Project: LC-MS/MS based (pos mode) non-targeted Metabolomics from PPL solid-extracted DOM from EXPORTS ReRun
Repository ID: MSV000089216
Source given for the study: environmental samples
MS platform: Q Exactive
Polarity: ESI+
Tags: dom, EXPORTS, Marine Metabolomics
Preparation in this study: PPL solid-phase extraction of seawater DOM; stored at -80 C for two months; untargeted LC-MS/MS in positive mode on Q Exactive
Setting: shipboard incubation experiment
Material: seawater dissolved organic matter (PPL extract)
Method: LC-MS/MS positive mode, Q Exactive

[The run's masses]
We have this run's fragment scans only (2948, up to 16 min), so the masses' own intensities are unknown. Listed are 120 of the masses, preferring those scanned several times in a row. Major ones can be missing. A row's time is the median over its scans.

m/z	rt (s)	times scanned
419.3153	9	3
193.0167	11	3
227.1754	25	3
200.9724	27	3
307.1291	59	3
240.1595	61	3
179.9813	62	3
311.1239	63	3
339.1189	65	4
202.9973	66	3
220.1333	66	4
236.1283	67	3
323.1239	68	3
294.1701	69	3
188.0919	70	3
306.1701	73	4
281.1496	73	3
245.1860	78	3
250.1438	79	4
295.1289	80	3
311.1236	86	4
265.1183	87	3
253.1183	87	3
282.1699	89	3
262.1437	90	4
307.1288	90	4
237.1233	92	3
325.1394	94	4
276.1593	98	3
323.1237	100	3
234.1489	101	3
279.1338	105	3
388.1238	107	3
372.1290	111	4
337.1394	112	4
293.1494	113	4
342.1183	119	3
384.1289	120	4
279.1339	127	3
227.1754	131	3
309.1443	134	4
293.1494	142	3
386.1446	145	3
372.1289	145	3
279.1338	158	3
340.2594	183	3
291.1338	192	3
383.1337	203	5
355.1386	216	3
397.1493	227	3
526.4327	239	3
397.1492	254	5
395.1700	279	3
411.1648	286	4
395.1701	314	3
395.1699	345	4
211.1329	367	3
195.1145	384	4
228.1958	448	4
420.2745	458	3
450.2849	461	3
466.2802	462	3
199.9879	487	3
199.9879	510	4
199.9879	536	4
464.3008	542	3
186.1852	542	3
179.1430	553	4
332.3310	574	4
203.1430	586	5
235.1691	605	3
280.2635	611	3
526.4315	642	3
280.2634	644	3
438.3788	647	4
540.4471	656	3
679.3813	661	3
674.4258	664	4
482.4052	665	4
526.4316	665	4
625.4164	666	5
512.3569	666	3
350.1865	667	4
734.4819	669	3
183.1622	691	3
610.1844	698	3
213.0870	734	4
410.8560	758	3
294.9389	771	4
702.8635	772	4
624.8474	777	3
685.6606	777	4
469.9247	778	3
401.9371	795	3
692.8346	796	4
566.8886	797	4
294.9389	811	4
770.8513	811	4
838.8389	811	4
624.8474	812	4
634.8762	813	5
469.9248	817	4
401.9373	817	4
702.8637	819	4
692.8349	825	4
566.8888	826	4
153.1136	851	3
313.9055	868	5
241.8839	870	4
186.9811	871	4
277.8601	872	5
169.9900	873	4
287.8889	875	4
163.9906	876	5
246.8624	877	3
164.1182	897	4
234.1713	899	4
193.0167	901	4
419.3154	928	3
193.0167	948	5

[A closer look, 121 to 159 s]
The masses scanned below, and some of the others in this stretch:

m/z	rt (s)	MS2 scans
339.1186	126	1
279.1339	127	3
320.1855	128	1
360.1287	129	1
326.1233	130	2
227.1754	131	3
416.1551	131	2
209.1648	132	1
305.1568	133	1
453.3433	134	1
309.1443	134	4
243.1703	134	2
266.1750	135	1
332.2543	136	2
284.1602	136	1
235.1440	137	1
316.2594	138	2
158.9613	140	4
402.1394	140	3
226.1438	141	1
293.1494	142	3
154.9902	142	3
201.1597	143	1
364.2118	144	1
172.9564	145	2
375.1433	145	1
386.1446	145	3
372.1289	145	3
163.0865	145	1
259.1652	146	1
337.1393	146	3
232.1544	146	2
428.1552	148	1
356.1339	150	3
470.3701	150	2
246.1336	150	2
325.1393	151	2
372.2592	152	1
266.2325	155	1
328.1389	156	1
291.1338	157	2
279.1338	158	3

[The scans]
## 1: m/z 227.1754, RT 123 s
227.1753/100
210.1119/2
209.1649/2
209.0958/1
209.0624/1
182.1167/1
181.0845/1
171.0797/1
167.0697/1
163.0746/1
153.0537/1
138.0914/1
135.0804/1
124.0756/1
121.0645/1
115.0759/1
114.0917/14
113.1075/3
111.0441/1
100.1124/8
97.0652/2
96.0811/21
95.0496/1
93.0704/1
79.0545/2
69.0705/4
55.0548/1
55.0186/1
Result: Ion formula C12H23N2O2+; adduct and structure open.
Peak assignments:
227.1753 precursor
209.1649 C12H21N2O+
138.0914 C8H12NO+
135.0804 C9H11O+
124.0756 C7H10NO+
121.0645 C8H9O+
115.0759 C6H11O2+
114.0917 C6H12NO+
113.1075 C6H13N2+
111.0441 C6H7O2+
100.1124 C6H14N+
97.0652 C6H9O+
96.0811 C6H10N+
95.0496 C6H7O+
93.0704 C7H9+
79.0545 C6H7+
69.0705 C5H9+
55.0548 C4H7+
55.0186 C3H3O+

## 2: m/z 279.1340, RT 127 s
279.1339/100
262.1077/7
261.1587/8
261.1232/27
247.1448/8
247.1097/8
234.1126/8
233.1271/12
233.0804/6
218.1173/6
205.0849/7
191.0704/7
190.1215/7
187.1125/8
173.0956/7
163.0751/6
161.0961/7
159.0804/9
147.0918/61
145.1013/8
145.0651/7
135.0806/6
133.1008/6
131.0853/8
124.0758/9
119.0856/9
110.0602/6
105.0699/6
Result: Ion formula C14H19N2O4+; adduct and structure open.
Peak assignments:
279.1339 precursor
262.1077 C14H16NO4+
261.1232 C14H17N2O3+
234.1126 C13H16NO3+
218.1173 C13H16NO2+
191.0704 C11H11O3+
187.1125 C13H15O+
173.0956 C12H13O+
163.0751 C10H11O2+
161.0961 C11H13O+
159.0804 C11H11O+
147.0918 C9H11N2+
145.1013 C11H13+
145.0651 C10H9O+
135.0806 C9H11O+
133.1008 C10H13+
131.0853 C10H11+
124.0758 C7H10NO+
119.0856 C9H11+
110.0602 C6H8NO+
105.0699 C8H9+

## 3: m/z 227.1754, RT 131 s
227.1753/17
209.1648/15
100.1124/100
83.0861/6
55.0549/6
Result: Ion formula C12H23N2O2+; adduct and structure open.
Peak assignments:
227.1753 precursor
209.1648 C12H21N2O+
100.1124 C6H14N+
83.0861 C6H11+
55.0549 C4H7+

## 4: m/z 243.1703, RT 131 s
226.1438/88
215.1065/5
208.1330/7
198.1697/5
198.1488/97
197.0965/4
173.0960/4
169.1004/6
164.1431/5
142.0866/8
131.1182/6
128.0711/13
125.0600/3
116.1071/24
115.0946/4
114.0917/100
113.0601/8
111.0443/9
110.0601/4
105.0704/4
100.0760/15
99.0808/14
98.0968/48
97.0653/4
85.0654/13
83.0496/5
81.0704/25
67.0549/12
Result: Ion formula C12H23N2O3+; adduct and structure open.
Peak assignments:
226.1438 C12H20NO3+
208.1330 C12H18NO2+
198.1488 C11H20NO2+
164.1431 C11H18N+
142.0866 C7H12NO2+
131.1182 C6H15N2O+
128.0711 C6H10NO2+
116.1071 C6H14NO+
114.0917 C6H12NO+
113.0601 C6H9O2+
111.0443 C6H7O2+
110.0601 C6H8NO+
100.0760 C5H10NO+
99.0808 C6H11O+
98.0968 C6H12N+
85.0654 C5H9O+
83.0496 C5H7O+
81.0704 C6H9+
67.0549 C5H7+
Possible structures for C12H22N2O3 [M+H]+ (probability):
NC(=O)CCCCC(=O)NCCCCCC=O (in silico) (11%)
none of these (89%)

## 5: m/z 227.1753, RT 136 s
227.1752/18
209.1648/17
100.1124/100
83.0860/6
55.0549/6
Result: Ion formula C12H23N2O2+; adduct and structure open.
Peak assignments:
227.1752 precursor
209.1648 C12H21N2O+
100.1124 C6H14N+
83.0860 C6H11+
55.0549 C4H7+

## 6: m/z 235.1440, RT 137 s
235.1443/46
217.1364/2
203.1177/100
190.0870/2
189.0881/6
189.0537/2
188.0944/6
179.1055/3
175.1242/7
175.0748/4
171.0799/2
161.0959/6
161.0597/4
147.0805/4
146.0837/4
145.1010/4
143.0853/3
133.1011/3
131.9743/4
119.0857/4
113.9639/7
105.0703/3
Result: Ion formula C13H19N2O2+; adduct and structure open.
Peak assignments:
235.1443 precursor
203.1177 C12H15N2O+
175.1242 C11H15N2+
161.0959 C11H13O+
147.0805 C10H11O+
145.1010 C11H13+
119.0857 C9H11+

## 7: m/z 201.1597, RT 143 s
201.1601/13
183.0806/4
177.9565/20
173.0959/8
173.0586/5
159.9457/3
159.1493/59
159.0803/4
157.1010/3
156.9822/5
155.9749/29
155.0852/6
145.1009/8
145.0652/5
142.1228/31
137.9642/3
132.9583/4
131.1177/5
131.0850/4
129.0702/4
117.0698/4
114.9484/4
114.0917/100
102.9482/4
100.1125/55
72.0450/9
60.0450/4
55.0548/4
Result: Likely formula C10H20N2O2 ([M+H]+, ion C10H21N2O2+). This scan alone may not settle the call.
Peak assignments:
201.1601 precursor
159.1493 C8H19N2O+
142.1228 C8H16NO+
131.1177 C6H15N2O+
114.0917 C6H12NO+
100.1125 C6H14N+
72.0450 C3H6NO+
60.0450 C2H6NO+

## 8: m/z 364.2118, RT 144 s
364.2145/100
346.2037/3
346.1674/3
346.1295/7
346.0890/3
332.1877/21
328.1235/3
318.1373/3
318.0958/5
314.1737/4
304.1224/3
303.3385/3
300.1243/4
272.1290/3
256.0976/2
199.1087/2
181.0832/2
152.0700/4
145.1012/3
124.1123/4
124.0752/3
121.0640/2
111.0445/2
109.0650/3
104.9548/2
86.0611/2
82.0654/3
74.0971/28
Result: Tentative composition C20H30NO5+.

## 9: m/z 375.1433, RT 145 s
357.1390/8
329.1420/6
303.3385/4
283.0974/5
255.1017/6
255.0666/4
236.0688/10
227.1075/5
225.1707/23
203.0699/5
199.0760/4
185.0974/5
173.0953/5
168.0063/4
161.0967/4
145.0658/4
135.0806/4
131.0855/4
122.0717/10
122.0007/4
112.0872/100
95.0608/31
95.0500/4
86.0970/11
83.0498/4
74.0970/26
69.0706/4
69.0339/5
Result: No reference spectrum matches. Formula: undetermined. Small ions: 122.0717 C6H8N3+, 112.0872 C5H10N3+, 95.0608 C5H7N2+, 86.0970 C5H12N+, 74.0970 C4H12N+.

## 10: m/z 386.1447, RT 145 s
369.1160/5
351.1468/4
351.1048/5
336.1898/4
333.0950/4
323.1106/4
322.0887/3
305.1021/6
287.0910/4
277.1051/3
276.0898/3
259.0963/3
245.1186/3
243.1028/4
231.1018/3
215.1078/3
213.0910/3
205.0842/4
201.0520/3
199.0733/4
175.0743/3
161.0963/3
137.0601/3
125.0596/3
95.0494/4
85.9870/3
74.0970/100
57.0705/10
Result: Tentative composition C17H24NO9+. This scan alone may not settle the call.
Peak assignments:
305.1021 C16H17O6+
243.1028 C15H15O3+
57.0705 C4H9+

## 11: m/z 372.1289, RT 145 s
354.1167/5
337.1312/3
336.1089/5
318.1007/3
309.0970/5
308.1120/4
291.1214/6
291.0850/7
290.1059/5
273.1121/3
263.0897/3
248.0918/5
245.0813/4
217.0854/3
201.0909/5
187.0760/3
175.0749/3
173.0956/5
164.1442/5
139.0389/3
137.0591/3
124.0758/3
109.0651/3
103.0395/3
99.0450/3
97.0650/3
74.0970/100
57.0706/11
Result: Tentative composition C16H22NO9+.
Peak assignments:
336.1089 C16H18NO7+
309.0970 C15H17O7+
248.0918 C13H14NO4+
245.0813 C14H13O4+
201.0909 C13H13O2+
173.0956 C12H13O+
164.1442 C11H18N+
74.0970 C4H12N+
57.0706 C4H9+

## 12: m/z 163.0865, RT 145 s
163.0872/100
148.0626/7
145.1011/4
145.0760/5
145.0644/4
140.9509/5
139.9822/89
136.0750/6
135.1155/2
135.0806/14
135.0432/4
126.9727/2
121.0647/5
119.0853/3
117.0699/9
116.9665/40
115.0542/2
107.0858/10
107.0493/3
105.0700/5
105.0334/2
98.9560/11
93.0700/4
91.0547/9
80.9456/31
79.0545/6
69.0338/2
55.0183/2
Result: Tentative composition C9H11N2O+. Some main peaks are unassigned, so the spectrum may be mixed.

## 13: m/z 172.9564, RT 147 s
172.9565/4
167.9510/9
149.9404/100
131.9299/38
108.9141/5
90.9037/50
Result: Reads as inorganic or metal-containing ion.

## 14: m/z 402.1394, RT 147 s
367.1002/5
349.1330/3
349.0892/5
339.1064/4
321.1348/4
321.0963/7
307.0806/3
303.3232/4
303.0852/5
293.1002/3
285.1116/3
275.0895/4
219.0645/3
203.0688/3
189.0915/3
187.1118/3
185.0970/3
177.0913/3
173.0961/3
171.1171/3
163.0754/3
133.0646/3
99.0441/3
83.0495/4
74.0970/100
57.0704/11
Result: Tentative composition C17H24NO10+. This ion alone may not settle the call.
Peak assignments:
57.0704 C4H9+

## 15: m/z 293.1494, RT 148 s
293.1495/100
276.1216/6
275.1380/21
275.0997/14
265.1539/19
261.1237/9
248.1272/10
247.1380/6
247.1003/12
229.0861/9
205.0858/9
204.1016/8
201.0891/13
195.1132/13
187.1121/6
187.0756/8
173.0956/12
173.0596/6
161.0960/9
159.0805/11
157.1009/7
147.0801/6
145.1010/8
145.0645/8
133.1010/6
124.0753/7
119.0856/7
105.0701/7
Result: Tentative composition C15H21N2O4+.
Peak assignments:
293.1495 precursor
261.1237 C14H17N2O3+
229.0861 C14H13O3+
205.0858 C12H13O3+
204.1016 C12H14NO2+
195.1132 C10H15N2O2+
187.1121 C13H15O+
187.0756 C12H11O2+
173.0956 C12H13O+
173.0596 C11H9O2+
161.0960 C11H13O+
159.0805 C11H11O+
157.1009 C12H13+
147.0801 C10H11O+
145.1010 C11H13+
145.0645 C10H9O+
133.1010 C10H13+
124.0753 C7H10NO+
119.0856 C9H11+
105.0701 C8H9+

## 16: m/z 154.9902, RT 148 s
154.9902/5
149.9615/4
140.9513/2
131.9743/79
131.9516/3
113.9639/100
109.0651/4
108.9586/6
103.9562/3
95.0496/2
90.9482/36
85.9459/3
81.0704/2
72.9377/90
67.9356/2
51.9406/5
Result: Reads as inorganic or metal-containing ion.

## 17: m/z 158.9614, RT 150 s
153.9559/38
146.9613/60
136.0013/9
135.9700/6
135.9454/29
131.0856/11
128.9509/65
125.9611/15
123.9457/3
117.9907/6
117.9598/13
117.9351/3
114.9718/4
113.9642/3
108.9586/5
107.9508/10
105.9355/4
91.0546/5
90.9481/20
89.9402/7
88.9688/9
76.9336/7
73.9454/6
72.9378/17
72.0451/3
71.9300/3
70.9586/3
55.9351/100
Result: Reads as salt cluster ion.

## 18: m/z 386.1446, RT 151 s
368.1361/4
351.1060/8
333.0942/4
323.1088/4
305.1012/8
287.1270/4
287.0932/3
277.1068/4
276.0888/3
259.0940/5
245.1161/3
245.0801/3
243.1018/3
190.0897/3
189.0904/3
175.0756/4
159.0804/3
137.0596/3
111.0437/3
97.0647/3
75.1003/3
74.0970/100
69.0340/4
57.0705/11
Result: Tentative composition C17H24NO9+. This scan alone may not settle the call.
Peak assignments:
57.0705 C4H9+

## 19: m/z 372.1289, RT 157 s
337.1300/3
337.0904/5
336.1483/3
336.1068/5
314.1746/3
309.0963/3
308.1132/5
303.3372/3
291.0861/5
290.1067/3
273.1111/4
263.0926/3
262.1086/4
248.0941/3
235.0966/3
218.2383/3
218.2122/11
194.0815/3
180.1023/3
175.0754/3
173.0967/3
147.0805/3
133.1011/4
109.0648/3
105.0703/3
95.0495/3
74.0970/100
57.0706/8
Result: Ion formula C16H22NO9+; adduct and structure open. This scan alone may not settle the call.
Peak assignments:
308.1132 C15H18NO6+
291.0861 C15H15O6+
57.0706 C4H9+

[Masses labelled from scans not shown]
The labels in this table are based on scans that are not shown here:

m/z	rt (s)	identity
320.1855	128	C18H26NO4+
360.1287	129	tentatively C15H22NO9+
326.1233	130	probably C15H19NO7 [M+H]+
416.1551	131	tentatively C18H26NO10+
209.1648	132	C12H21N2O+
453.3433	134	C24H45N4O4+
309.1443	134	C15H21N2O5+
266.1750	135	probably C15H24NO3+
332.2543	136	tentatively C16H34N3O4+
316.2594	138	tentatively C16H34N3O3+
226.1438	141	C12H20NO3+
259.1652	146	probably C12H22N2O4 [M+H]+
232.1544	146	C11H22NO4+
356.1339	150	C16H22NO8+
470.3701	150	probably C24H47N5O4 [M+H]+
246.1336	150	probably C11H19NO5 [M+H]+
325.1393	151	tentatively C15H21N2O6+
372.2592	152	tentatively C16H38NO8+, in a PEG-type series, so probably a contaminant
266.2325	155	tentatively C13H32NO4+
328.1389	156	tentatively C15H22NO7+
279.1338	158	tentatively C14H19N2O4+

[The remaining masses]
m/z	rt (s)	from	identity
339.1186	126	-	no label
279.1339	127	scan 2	C14H19N2O4+
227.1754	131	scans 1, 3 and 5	C12H23N2O2+
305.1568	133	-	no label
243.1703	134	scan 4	C12H23N2O3+
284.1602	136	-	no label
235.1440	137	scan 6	C13H19N2O2+
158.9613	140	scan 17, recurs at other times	probably a salt cluster ion (perhaps background, or a peak's tail)
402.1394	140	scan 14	tentatively C17H24NO10+
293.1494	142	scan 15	tentatively C15H21N2O4+
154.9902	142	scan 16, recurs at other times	probably an inorganic or metal-containing ion (perhaps background, or a peak's tail)
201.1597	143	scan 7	probably C10H20N2O2 [M+H]+
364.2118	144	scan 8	tentatively C20H30NO5+
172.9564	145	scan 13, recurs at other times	probably an inorganic or metal-containing ion (perhaps background, or a peak's tail)
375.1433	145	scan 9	no label
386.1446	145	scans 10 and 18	tentatively C17H24NO9+
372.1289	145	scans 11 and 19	tentatively C16H22NO9+
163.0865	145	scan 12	tentatively C9H11N2O+ (the spectrum may be mixed)
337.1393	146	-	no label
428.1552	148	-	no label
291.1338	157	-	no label